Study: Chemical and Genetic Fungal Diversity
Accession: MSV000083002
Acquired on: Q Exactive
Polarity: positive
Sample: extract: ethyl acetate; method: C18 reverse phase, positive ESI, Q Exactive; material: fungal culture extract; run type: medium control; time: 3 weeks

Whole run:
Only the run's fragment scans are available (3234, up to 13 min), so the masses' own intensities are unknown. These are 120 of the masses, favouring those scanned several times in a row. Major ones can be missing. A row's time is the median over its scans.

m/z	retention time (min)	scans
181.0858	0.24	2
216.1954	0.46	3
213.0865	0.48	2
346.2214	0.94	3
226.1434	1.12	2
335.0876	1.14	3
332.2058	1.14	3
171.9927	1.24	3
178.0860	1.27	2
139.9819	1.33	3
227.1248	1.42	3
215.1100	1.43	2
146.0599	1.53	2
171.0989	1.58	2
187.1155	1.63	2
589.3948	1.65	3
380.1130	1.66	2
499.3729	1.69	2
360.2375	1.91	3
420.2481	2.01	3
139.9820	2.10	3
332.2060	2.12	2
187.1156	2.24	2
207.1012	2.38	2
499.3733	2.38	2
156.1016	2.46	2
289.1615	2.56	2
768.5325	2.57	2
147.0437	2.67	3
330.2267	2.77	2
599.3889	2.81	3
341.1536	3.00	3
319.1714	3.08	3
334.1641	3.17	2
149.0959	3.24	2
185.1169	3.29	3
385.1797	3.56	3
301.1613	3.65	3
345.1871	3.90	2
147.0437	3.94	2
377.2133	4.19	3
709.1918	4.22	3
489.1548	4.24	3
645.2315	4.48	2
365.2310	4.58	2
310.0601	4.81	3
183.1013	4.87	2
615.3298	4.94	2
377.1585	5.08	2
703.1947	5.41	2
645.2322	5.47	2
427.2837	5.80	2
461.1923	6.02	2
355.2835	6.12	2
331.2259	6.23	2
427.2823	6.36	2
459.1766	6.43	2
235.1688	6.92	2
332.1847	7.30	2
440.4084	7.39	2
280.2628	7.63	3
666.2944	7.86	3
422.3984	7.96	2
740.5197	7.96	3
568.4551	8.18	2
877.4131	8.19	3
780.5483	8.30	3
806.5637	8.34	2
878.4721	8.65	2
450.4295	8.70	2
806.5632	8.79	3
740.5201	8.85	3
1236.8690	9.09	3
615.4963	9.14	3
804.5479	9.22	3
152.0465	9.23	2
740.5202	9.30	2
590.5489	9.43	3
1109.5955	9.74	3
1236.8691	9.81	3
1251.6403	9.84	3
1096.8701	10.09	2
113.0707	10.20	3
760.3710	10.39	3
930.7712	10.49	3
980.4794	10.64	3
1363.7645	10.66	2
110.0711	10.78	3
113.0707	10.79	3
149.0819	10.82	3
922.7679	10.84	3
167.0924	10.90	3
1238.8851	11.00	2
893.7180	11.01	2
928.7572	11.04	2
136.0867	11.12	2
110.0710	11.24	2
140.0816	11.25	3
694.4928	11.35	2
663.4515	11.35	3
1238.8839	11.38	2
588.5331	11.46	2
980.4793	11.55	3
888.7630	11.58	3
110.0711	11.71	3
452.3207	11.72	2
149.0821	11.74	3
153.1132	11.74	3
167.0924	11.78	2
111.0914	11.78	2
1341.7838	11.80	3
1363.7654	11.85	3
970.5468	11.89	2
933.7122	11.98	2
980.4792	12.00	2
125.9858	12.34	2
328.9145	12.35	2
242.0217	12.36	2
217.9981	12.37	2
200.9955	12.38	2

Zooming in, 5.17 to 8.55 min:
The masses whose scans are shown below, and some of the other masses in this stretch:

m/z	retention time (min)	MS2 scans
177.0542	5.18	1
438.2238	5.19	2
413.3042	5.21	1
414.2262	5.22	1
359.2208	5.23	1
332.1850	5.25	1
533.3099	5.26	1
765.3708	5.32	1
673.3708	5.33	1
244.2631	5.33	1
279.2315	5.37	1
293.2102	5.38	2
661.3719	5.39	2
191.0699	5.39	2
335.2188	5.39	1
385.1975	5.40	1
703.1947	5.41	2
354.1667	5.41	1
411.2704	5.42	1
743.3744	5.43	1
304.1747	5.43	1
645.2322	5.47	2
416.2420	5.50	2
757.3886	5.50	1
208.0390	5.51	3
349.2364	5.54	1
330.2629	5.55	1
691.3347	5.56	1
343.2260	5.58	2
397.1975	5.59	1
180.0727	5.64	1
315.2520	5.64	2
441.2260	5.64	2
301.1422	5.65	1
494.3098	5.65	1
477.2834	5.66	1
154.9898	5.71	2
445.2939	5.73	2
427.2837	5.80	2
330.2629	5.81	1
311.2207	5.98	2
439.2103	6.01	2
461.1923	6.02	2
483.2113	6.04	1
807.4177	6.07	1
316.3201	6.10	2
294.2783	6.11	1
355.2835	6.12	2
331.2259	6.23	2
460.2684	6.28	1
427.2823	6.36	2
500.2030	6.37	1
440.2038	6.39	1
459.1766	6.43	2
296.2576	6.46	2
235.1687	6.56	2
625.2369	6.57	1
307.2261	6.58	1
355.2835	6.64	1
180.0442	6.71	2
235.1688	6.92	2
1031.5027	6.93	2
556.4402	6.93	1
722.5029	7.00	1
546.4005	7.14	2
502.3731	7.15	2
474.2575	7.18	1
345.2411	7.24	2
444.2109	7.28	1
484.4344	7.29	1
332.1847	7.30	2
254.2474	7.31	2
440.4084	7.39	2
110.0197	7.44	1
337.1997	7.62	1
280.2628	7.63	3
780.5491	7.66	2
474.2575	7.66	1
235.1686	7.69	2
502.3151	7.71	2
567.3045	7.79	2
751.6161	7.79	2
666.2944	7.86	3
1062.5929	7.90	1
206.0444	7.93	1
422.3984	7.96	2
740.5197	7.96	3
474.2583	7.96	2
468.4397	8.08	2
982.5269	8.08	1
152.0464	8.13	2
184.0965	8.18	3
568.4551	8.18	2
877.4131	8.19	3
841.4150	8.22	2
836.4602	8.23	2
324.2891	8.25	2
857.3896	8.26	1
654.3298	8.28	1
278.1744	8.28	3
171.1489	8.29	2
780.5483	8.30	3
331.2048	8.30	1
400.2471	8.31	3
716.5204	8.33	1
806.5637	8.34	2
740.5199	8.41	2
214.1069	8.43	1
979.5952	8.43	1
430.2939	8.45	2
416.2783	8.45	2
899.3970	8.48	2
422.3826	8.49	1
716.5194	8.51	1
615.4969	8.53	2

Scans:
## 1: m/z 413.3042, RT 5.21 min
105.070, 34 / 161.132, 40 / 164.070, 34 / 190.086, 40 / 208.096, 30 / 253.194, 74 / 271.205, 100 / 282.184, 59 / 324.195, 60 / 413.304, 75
Ion C27H41O3+, likely [M+H]+ of C27H40O3; structure open.
Possible structures for C27H40O3 [M+H]+ (probability):
Episceptrumgenin, C=C1CCC2(OC1)OC1CC3C4CC=C5CC(O)CCC5(C)C4CCC3(C)C1C2C 0.16
C=C1CCC2(OC1)OC1CC3C4CC=C5CCCC(O)C5(C)C4CCC3(C)C1C2C 0.11
not listed 0.73
Assigned peaks:
m/z 105.070 C8H9+
m/z 161.132 C12H17+
m/z 253.194 C19H25+
m/z 271.205 C19H27O+
m/z 413.304 precursor

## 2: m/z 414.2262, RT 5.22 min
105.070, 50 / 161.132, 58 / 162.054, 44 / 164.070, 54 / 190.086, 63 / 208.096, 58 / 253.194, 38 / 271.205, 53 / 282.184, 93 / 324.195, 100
Ion C24H32NO5+, likely [M+H]+ of C24H31NO5; structure open.
Assigned peaks:
m/z 105.070 C8H9+
m/z 161.132 C12H17+
m/z 162.054 C9H8NO2+
m/z 164.070 C9H10NO2+
m/z 190.086 C11H12NO2+
m/z 208.096 C11H14NO3+
m/z 253.194 C19H25+
m/z 271.205 C19H27O+
m/z 282.184 C19H24NO+
m/z 324.195 C21H26NO2+

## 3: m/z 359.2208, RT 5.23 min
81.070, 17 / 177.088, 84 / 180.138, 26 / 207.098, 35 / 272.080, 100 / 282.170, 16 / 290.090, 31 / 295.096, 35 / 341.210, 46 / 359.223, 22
Ion formula C22H31O4+; adduct and structure open. This scan alone may not settle the call. Some main peaks are unassigned, so the spectrum may be mixed.

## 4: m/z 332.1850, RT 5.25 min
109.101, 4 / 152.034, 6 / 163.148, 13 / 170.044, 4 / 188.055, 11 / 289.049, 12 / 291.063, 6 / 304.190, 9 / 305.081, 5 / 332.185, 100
Ion formula C19H26NO4+; adduct and structure open.
Assigned peaks:
m/z 109.101 C8H13+
m/z 152.034 C7H6NO3+
m/z 163.148 C12H19+
m/z 170.044 C7H8NO4+
m/z 304.190 C18H26NO3+
m/z 332.185 precursor

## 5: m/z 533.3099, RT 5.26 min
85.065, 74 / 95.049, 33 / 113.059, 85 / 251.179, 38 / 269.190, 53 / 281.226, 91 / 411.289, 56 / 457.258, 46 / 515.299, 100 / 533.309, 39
Ion formula C30H45O8+; adduct and structure open.
Assigned peaks:
m/z 85.065 C5H9O+
m/z 95.049 C6H7O+
m/z 113.059 C6H9O2+
m/z 251.179 C19H23+
m/z 269.190 C19H25O+
m/z 281.226 C21H29+
m/z 411.289 C27H39O3+
m/z 457.258 C27H37O6+
m/z 515.299 C30H43O7+
m/z 533.309 precursor

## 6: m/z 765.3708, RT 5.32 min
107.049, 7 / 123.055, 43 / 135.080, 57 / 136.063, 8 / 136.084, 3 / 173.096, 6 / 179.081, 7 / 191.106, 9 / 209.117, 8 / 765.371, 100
Small ions: 135.080 C9H11O+, 123.055 C6H7N2O+, 107.049 C7H7O+.

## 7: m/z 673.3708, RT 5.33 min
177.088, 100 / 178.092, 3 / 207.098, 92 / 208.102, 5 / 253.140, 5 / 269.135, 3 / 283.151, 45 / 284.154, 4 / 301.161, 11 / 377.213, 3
Formula candidates: C39H54NaO8+ 0.09.

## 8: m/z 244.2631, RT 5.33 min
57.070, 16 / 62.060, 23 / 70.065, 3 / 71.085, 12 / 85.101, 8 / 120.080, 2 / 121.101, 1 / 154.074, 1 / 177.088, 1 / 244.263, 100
Ion formula C15H34NO+; adduct and structure open.
Assigned peaks:
m/z 57.070 C4H9+
m/z 62.060 C2H8NO+
m/z 70.065 C4H8N+
m/z 71.085 C5H11+
m/z 85.101 C6H13+
m/z 244.263 precursor

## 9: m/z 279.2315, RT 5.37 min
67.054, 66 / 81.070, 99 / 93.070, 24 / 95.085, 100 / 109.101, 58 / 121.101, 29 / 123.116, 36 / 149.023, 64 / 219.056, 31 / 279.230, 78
Lipid FA 18:2;O (C18H32O3, [M+H-H2O]+), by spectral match.
Assigned peaks:
m/z 67.054 C5H7+
m/z 81.070 C6H9+
m/z 93.070 C7H9+
m/z 95.085 C7H11+
m/z 109.101 C8H13+
m/z 121.101 C9H13+
m/z 123.116 C9H15+
m/z 279.230 precursor

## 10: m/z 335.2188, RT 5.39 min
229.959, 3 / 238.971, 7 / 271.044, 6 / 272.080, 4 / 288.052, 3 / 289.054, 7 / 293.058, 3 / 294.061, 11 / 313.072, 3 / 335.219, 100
Ion C18H32NaO4+, likely [M+Na]+ of C18H32O4; structure open.

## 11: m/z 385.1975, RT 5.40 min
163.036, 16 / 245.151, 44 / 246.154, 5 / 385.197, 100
Ion C21H30NaO5+, likely [M+Na]+ of C21H30O5; structure open.
Possible structures for C21H30O5 [M+Na]+ (probability):
Talarolutin A, CC1CC(=O)C2=C(O1)OC1(C)CCC3C(C)(C)C(O)CC(=O)C3(C)C1C2 0.06
CC1CC(=O)C2=C(O1)OC1(C)CCC3(O)C(C)(C)CCC(=O)C3(C)C1C2 0.04
not listed 0.90
Assigned peaks:
m/z 163.036 C7H8NaO3+
m/z 245.151 C14H22NaO2+
m/z 385.197 precursor

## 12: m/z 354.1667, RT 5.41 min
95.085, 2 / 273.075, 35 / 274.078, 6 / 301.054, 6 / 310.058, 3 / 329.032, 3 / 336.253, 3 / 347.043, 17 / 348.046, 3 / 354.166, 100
Best ion formula, uncertain: C19H25NNaO4+.

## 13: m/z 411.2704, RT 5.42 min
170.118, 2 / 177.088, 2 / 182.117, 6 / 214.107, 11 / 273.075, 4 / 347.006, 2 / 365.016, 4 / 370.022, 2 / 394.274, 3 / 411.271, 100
Small ions: 170.118 C9H16NO2+.

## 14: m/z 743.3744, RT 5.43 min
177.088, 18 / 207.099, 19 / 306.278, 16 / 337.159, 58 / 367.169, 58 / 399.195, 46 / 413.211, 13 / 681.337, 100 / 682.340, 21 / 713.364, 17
Best ion formula, uncertain: C42H56NaO10+. This scan alone may not settle the call.
Assigned peaks:
m/z 177.088 C9H14NaO2+
m/z 207.099 C10H16NaO3+
m/z 337.159 C25H21O+
m/z 367.169 C26H23O2+
m/z 399.195 C27H27O3+
m/z 413.211 C28H29O3+
m/z 681.337 C40H50NaO8+
m/z 713.364 C41H54NaO9+

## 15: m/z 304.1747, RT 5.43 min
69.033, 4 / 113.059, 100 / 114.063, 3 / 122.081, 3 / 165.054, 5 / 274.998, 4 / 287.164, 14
Ion C14H26NO6+, likely [M+NH4]+ of C14H22O6; structure open.
Possible structures for C14H22O6 [M+NH4]+ (probability):
C=C(C)C(=O)OCCOCCOCCOC(=O)C(=C)C 0.61
not listed 0.39
Assigned peaks:
m/z 113.059 C6H9O2+
m/z 165.054 C9H9O3+

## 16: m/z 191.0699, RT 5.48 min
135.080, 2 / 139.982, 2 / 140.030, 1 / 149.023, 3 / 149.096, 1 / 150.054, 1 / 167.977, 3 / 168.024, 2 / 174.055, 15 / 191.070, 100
Best ion formula, uncertain: C11H11O3+. May be an in-source fragment.

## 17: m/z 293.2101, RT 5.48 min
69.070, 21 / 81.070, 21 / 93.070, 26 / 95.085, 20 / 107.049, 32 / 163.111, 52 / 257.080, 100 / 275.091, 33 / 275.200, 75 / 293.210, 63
Ion formula C18H29O3+; adduct and structure open.
Assigned peaks:
m/z 69.070 C5H9+
m/z 81.070 C6H9+
m/z 93.070 C7H9+
m/z 95.085 C7H11+
m/z 107.049 C7H7O+
m/z 163.111 C11H15O+
m/z 275.200 C18H27O2+
m/z 293.210 precursor

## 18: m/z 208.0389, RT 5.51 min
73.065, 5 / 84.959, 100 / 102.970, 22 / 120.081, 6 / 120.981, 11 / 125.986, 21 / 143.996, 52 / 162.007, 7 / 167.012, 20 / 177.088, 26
Reads as calcium adduct ion (CaC7H10N3O2+). This scan alone may not settle the call.

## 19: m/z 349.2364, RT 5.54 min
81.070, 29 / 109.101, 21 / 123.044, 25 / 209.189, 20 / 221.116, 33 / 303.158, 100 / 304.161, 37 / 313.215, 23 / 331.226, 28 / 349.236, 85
Ion C21H33O4+, likely [M+H]+ of C21H32O4; structure open.
Assigned peaks:
m/z 81.070 C6H9+
m/z 109.101 C8H13+
m/z 123.044 C7H7O2+
m/z 209.189 C14H25O+
m/z 221.116 C13H17O3+
m/z 313.215 C21H29O2+
m/z 331.226 C21H31O3+
m/z 349.236 precursor

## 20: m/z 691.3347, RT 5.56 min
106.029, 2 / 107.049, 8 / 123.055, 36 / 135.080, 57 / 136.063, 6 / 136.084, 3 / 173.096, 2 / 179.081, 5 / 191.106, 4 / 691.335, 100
Small ions: 135.080 C9H11O+, 123.055 C6H7N2O+, 107.049 C7H7O+.

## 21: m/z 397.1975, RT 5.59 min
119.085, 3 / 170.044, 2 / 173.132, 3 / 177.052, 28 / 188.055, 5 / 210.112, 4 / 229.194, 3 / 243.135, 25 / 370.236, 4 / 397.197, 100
Ion C22H30NaO5+, likely [M+Na]+ of C22H30O5; structure open.
Assigned peaks:
m/z 119.085 C9H11+
m/z 173.132 C13H17+
m/z 177.052 C8H10NaO3+
m/z 229.194 C17H25+
m/z 243.135 C14H20NaO2+
m/z 397.197 precursor

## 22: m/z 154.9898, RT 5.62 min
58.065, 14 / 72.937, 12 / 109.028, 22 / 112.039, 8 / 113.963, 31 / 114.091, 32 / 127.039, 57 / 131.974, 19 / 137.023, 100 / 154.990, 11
Reads as iron adduct ion (FeC4H7N2O+). This scan alone may not settle the call.

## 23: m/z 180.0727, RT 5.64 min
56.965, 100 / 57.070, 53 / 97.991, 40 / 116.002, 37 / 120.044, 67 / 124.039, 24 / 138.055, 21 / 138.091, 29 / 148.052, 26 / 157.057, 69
Small ions: 57.070 C4H9+.

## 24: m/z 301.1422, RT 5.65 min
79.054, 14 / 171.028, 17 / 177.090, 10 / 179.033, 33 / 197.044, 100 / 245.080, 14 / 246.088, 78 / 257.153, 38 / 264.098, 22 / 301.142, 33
Best ion formula, uncertain: C18H21O4+.
Assigned peaks:
m/z 79.054 C6H7+
m/z 177.090 C11H13O2+
m/z 179.033 C9H7O4+
m/z 245.080 C14H13O4+
m/z 246.088 C14H14O4+•
m/z 257.153 C17H21O2+
m/z 301.142 precursor

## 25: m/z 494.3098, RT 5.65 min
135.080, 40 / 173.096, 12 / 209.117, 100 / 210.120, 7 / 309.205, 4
[M+NH4]+ of C27H40O7, probably CCCCOCCOCC(O)COc1ccc(C(C)(C)c2ccc(OCC(O)CO)cc2)cc1. Likely class: Benzene and substituted derivatives.
Possible structures for C27H40O7 [M+NH4]+ (probability):
CCCCOCCOCC(O)COc1ccc(C(C)(C)c2ccc(OCC(O)CO)cc2)cc1 0.78
not listed 0.22
Assigned peaks:
m/z 135.080 C9H11O+
m/z 173.096 C12H13O+
m/z 209.117 C12H17O3+ (piece *C(C)(C)c1ccc(OCC(O)CO)cc1)
m/z 309.205 C18H29O4+

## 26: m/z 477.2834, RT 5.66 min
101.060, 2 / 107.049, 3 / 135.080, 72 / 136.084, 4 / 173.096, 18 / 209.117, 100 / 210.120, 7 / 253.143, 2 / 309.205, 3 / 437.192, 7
Appears at about the same time as scan 25, and together they fit one molecule, C27H40O7, as [M+NH4]+ there and [M+H]+ here. [M+H]+ of C27H40O7, probably CCCCOCCOCC(O)COc1ccc(C(C)(C)c2ccc(OCC(O)CO)cc2)cc1.
Possible structures for C27H40O7 [M+H]+ (probability):
CCCCOCCOCC(O)COc1ccc(C(C)(C)c2ccc(OCC(O)CO)cc2)cc1 0.74
not listed 0.26
Assigned peaks:
m/z 135.080 C9H11O+
m/z 173.096 C12H13O+
m/z 209.117 C12H17O3+ (piece *C(C)(C)c1ccc(OCC(O)CO)cc1)

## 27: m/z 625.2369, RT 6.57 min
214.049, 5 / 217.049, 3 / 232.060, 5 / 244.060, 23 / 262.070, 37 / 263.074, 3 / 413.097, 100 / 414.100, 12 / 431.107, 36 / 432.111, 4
Not annotated.

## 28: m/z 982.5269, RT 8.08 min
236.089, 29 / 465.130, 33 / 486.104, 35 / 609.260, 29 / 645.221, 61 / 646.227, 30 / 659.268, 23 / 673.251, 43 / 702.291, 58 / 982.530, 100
Unassigned.

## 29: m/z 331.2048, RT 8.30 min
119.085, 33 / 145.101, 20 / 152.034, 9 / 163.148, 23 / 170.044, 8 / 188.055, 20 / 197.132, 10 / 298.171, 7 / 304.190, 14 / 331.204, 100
Ion C24H27O+, likely [M+H]+ of C24H26O; structure open.
Assigned peaks:
m/z 119.085 C9H11+
m/z 145.101 C11H13+
m/z 163.148 C12H19+
m/z 197.132 C15H17+
m/z 298.171 C23H22+•
m/z 331.204 precursor

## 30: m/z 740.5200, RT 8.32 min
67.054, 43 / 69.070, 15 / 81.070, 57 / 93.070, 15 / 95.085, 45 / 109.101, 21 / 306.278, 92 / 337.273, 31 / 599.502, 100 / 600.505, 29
Fragments are those of a phosphatidylethanolamine. Mass fits PE 36:4, C41H74NO8P, as [M+H]+.
Assigned peaks:
m/z 67.054 C5H7+
m/z 69.070 C5H9+
m/z 81.070 C6H9+
m/z 93.070 C7H9+
m/z 95.085 C7H11+
m/z 109.101 C8H13+
m/z 306.278 C20H36NO+
m/z 337.273 C21H37O3+
m/z 599.502 C39H67O4+

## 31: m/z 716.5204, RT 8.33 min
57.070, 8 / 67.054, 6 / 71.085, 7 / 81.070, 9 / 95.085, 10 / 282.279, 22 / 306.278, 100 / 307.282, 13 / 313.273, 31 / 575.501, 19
Lipid PE 34:2 (C39H74NO8P, [M+H]+); chains and positions are not fixed.
Assigned peaks:
m/z 57.070 C4H9+
m/z 67.054 C5H7+
m/z 71.085 C5H11+
m/z 81.070 C6H9+
m/z 95.085 C7H11+
m/z 282.279 C18H36NO+
m/z 306.278 C20H36NO+
m/z 313.273 C19H37O3+
m/z 575.501 C37H67O4+

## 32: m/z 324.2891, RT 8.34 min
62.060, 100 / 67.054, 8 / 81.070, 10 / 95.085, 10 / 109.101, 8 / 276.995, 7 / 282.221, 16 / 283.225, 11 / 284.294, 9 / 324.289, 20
[M+H]+ of NAE 18:2, C20H37NO2 (rule-based lipid annotation).
Assigned peaks:
m/z 62.060 C2H8NO+
m/z 67.054 C5H7+
m/z 81.070 C6H9+
m/z 95.085 C7H11+
m/z 109.101 C8H13+
m/z 324.289 precursor

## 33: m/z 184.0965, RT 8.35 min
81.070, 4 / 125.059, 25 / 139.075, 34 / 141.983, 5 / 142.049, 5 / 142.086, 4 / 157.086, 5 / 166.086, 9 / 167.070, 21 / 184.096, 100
Ion formula C9H14NO3+; adduct and structure open. May be an in-source fragment.
Assigned peaks:
m/z 81.070 C6H9+
m/z 125.059 C7H9O2+
m/z 139.075 C8H11O2+
m/z 142.049 C6H8NO3+
m/z 142.086 C7H12NO2+
m/z 157.086 C8H13O3+
m/z 166.086 C9H12NO2+
m/z 167.070 C9H11O3+
m/z 184.096 precursor

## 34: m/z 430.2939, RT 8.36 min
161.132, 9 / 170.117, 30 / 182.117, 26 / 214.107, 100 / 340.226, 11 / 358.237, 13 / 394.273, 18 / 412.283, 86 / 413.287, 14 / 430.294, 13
Level 2: C26H39NO4 | [M+H]+ | CCC(C)c1c(O)c(C(=O)C2C3C(C)CC(C)CC3C=CC2C2(C)OC2C)c(O)n1C.
Assigned peaks:
m/z 161.132 C12H17+
m/z 170.117 C9H16NO2+ (piece *c1c(O)c(C(C)CC)n(C)c1O)
m/z 182.117 C10H16NO2+
m/z 214.107 C10H16NO4+
m/z 340.226 C22H30NO2+
m/z 358.237 C22H32NO3+ (piece *C1C=CC2CC(C)CC(C)C2C1C(=O)c1c(O)c(C(C)CC)n(C)c1O)
m/z 394.273 C26H36NO2+
m/z 412.283 C26H38NO3+
m/z 430.294 precursor

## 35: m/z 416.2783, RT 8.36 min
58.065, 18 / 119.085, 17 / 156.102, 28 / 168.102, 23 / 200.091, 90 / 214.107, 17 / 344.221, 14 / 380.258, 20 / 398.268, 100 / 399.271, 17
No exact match. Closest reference: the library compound, CCC(C)c1c(O)c(C(=O)C2C3C(C)CC(C)CC3C=CC2C2(C)OC2C)c(O)n1C ([M+H]+ 430.2952), shifted by -14.0157 (-CH2). Formula C25H37NO4, [M+H]+. Most simply one CH2 fewer (demethylated form or lower homolog), position undetermined. Treat the relationship as a lead only.
Assigned peaks:
m/z 119.085 C9H11+
m/z 156.102 C8H14NO2+
m/z 168.102 C9H14NO2+
m/z 200.091 C9H14NO4+
m/z 214.107 C10H16NO4+
m/z 344.221 C21H30NO3+
m/z 380.258 C25H34NO2+
m/z 398.268 C25H36NO3+

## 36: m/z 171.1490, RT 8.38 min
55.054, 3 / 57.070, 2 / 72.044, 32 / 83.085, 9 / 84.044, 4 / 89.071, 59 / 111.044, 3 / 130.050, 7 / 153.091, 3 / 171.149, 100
Ion C9H19N2O+, likely [M+H]+ of C9H18N2O; structure open.
Possible structures for C9H18N2O [M+H]+ (probability):
3-Cyclohexyl-1,1-dimethylurea, CN(C)C(=O)NC1CCCCC1 0.14
not listed 0.86
Assigned peaks:
m/z 55.054 C4H7+
m/z 72.044 C3H6NO+
m/z 83.085 C6H11+
m/z 84.044 C4H6NO+
m/z 89.071 C3H9N2O+
m/z 171.149 precursor

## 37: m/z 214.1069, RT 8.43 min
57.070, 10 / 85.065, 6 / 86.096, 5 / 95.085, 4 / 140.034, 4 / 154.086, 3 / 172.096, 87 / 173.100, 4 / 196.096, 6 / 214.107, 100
Ion formula C10H16NO4+; adduct and structure open.
Assigned peaks:
m/z 57.070 C4H9+
m/z 85.065 C5H9O+
m/z 86.096 C5H12N+
m/z 95.085 C7H11+
m/z 140.034 C6H6NO3+
m/z 172.096 C8H14NO3+
m/z 196.096 C10H14NO3+
m/z 214.107 precursor

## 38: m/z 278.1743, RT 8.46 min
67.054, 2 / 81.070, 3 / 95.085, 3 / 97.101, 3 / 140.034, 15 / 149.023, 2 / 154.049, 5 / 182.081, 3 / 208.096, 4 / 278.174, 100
Ion C16H24NO3+, likely [M+H]+ of C16H23NO3; structure open.
Possible structures for C16H23NO3 [M+H]+ (probability):
Cordypyridone B, C=CC1(C)CC(C)CC(C)C1c1c(O)ccn(O)c1=O 0.33
CC1CC(C)C2c3c(ccn(O)c3=O)OC(C)C2(C)C1 0.16
C=CCC1CC(C)CC(C)C1c1c(O)ccn(O)c1=O 0.12
Hypocrellutin A, CC1CC(C)C2c3c(ccn(O)c3=O)OC(C)(C1)C2C 0.10
not listed 0.29
Assigned peaks:
m/z 67.054 C5H7+
m/z 81.070 C6H9+
m/z 95.085 C7H11+
m/z 97.101 C7H13+
m/z 140.034 C6H6NO3+
m/z 149.023 C8H5O3+
m/z 154.049 C7H8NO3+
m/z 182.081 C9H12NO3+
m/z 208.096 C11H14NO3+
m/z 278.174 precursor

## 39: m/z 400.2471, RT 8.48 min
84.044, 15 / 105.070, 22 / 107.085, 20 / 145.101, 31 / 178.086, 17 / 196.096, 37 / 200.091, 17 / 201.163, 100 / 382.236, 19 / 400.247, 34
Level 3: C24H33NO4 | [M+H]+ | Altersetin or isomer | C(=CC)C=CC1C=CC2CC(C)CCC2C1(C)C(O)=C1C(=O)C(C(C)O)N=C1O Alternative with the same formula: CC=CC=CC1C=CC2CC(C)CCC2C1(C)C(=O)c1c(O)[nH]c(C(C)O)c1O.
Assigned peaks:
m/z 84.044 C4H6NO+
m/z 105.070 C8H9+
m/z 107.085 C8H11+
m/z 145.101 C11H13+
m/z 178.086 C10H12NO2+
m/z 196.096 C10H14NO3+
m/z 201.163 C15H21+
m/z 382.236 C24H32NO3+
m/z 400.247 precursor

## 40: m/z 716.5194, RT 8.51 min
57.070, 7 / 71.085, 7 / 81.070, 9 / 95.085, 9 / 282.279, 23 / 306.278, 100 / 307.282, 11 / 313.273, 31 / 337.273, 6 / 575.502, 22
Lipid PE 34:2 (C39H74NO8P, [M+H]+); chains and positions are not fixed.
Assigned peaks:
m/z 57.070 C4H9+
m/z 71.085 C5H11+
m/z 81.070 C6H9+
m/z 95.085 C7H11+
m/z 282.279 C18H36NO+
m/z 306.278 C20H36NO+
m/z 313.273 C19H37O3+
m/z 337.273 C21H37O3+
m/z 575.502 C37H67O4+

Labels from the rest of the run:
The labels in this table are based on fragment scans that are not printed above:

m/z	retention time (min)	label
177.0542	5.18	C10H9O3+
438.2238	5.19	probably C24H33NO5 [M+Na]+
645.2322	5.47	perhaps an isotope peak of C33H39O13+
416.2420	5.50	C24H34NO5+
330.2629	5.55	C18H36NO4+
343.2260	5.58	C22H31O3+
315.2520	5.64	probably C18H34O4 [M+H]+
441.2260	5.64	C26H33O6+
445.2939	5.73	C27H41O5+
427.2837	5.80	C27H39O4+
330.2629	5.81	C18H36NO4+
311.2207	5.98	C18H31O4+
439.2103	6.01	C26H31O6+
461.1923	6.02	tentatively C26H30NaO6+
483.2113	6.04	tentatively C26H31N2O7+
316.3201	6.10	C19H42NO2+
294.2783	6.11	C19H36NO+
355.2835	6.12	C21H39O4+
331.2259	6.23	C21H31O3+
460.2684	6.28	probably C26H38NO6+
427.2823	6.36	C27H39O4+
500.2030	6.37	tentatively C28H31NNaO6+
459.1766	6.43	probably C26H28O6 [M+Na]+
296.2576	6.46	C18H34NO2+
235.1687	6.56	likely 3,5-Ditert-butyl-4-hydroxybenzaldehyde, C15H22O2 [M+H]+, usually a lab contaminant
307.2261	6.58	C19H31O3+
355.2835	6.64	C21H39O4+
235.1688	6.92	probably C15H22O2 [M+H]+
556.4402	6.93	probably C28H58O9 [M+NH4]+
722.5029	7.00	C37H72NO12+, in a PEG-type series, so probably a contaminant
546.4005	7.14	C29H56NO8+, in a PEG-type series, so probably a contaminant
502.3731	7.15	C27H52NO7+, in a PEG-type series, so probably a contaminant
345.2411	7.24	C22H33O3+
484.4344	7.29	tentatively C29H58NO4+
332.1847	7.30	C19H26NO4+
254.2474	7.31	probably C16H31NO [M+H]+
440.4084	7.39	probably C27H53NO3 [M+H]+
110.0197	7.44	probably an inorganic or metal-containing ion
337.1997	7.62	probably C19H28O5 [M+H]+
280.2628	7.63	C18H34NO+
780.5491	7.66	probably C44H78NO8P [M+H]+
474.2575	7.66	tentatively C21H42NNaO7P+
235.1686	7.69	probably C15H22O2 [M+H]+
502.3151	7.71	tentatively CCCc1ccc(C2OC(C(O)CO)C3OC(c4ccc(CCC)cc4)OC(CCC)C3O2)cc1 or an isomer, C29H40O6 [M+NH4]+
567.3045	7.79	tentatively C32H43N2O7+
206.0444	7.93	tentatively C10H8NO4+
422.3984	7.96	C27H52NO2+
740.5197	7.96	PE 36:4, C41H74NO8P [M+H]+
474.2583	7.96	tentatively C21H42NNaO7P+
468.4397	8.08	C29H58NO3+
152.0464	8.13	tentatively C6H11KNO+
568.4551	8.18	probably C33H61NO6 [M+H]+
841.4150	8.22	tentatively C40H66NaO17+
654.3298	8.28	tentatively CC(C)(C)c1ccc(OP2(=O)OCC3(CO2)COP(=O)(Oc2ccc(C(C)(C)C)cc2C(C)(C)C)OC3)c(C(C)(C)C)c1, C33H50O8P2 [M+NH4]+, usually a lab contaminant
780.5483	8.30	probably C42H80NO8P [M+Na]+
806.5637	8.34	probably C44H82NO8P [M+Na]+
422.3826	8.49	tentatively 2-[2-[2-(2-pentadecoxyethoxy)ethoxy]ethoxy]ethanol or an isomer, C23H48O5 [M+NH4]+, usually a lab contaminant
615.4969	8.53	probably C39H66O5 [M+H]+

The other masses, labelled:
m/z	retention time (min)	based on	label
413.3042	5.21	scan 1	probably C27H40O3 [M+H]+
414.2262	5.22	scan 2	probably C24H31NO5 [M+H]+
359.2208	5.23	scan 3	probably C22H31O4+ (the spectrum may be mixed)
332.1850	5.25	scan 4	C19H26NO4+
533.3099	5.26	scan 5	C30H45O8+
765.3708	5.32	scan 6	no label
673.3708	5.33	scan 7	no label
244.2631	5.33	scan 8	C15H34NO+
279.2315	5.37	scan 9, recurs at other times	putatively FA 18:2;O, C18H32O3 [M+H-H2O]+ (perhaps background, or a peak's tail)
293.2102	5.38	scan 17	C18H29O3+
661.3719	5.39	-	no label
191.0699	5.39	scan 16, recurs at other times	tentatively C11H11O3+ (perhaps background, or a peak's tail)
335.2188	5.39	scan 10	probably C18H32O4 [M+Na]+
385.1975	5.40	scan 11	probably C21H30O5 [M+Na]+
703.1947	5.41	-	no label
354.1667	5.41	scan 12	tentatively C19H25NNaO4+
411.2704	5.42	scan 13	no label
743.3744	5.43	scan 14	tentatively C42H56NaO10+
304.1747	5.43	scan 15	probably C14H22O6 [M+NH4]+
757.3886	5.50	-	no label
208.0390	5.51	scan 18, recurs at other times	probably a calcium adduct ion (perhaps background, or a peak's tail)
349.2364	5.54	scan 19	probably C21H32O4 [M+H]+
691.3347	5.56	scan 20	no label
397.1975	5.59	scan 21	probably C22H30O5 [M+Na]+
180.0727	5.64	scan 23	no label
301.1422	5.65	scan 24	tentatively C18H21O4+
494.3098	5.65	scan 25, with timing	probably [M+NH4]+ of the molecule that gives 477.2834 (C27H40O7), usually a lab contaminant
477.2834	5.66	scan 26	likely CCCCOCCOCC(O)COc1ccc(C(C)(C)c2ccc(OCC(O)CO)cc2)cc1, C27H40O7 [M+H]+, usually a lab contaminant
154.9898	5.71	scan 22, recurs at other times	probably an iron adduct ion (perhaps background, or a peak's tail)
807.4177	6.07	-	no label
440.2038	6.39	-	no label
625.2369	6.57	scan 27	no label
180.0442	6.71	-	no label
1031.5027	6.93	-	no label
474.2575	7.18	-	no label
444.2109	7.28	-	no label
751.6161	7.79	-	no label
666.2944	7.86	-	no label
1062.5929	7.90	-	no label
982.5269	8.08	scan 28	no label
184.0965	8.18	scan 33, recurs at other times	C9H14NO3+ (perhaps background, or a peak's tail)
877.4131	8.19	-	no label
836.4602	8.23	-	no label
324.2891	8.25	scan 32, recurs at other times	NAE 18:2, C20H37NO2 [M+H]+ (perhaps background, or a peak's tail)
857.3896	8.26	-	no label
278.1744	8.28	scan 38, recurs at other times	probably C16H23NO3 [M+H]+ (perhaps background, or a peak's tail)
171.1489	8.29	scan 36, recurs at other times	probably C9H18N2O [M+H]+ (perhaps background, or a peak's tail)
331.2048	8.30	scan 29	probably C24H26O [M+H]+
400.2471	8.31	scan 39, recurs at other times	tentatively Altersetin or an isomer, C24H33NO4 [M+H]+ (perhaps background, or a peak's tail)
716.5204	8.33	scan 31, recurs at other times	PE 34:2, C39H74NO8P [M+H]+ (perhaps background, or a peak's tail)
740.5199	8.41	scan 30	PE 36:4, C41H74NO8P [M+H]+
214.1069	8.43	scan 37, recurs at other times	C10H16NO4+ (perhaps background, or a peak's tail)
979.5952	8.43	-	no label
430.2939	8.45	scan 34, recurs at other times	putatively CCC(C)c1c(O)c(C(=O)C2C3C(C)CC(C)CC3C=CC2C2(C)OC2C)c(O)n1C, C26H39NO4 [M+H]+ (perhaps background, or a peak's tail)
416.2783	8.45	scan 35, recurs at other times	probably C25H37NO4 [M+H]+ (perhaps background, or a peak's tail)
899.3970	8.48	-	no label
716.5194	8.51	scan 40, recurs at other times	PE 34:2, C39H74NO8P [M+H]+ (perhaps background, or a peak's tail)

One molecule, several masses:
- At 5.66 min, 2 masses probably come from one molecule, likely CCCCOCCOCC(O)COc1ccc(C(C)(C)c2ccc(OCC(O)CO)cc2)cc1 (C27H40O7), usually a lab contaminant: 477.2834 [M+H]+ and 494.3098 [M+NH4]+.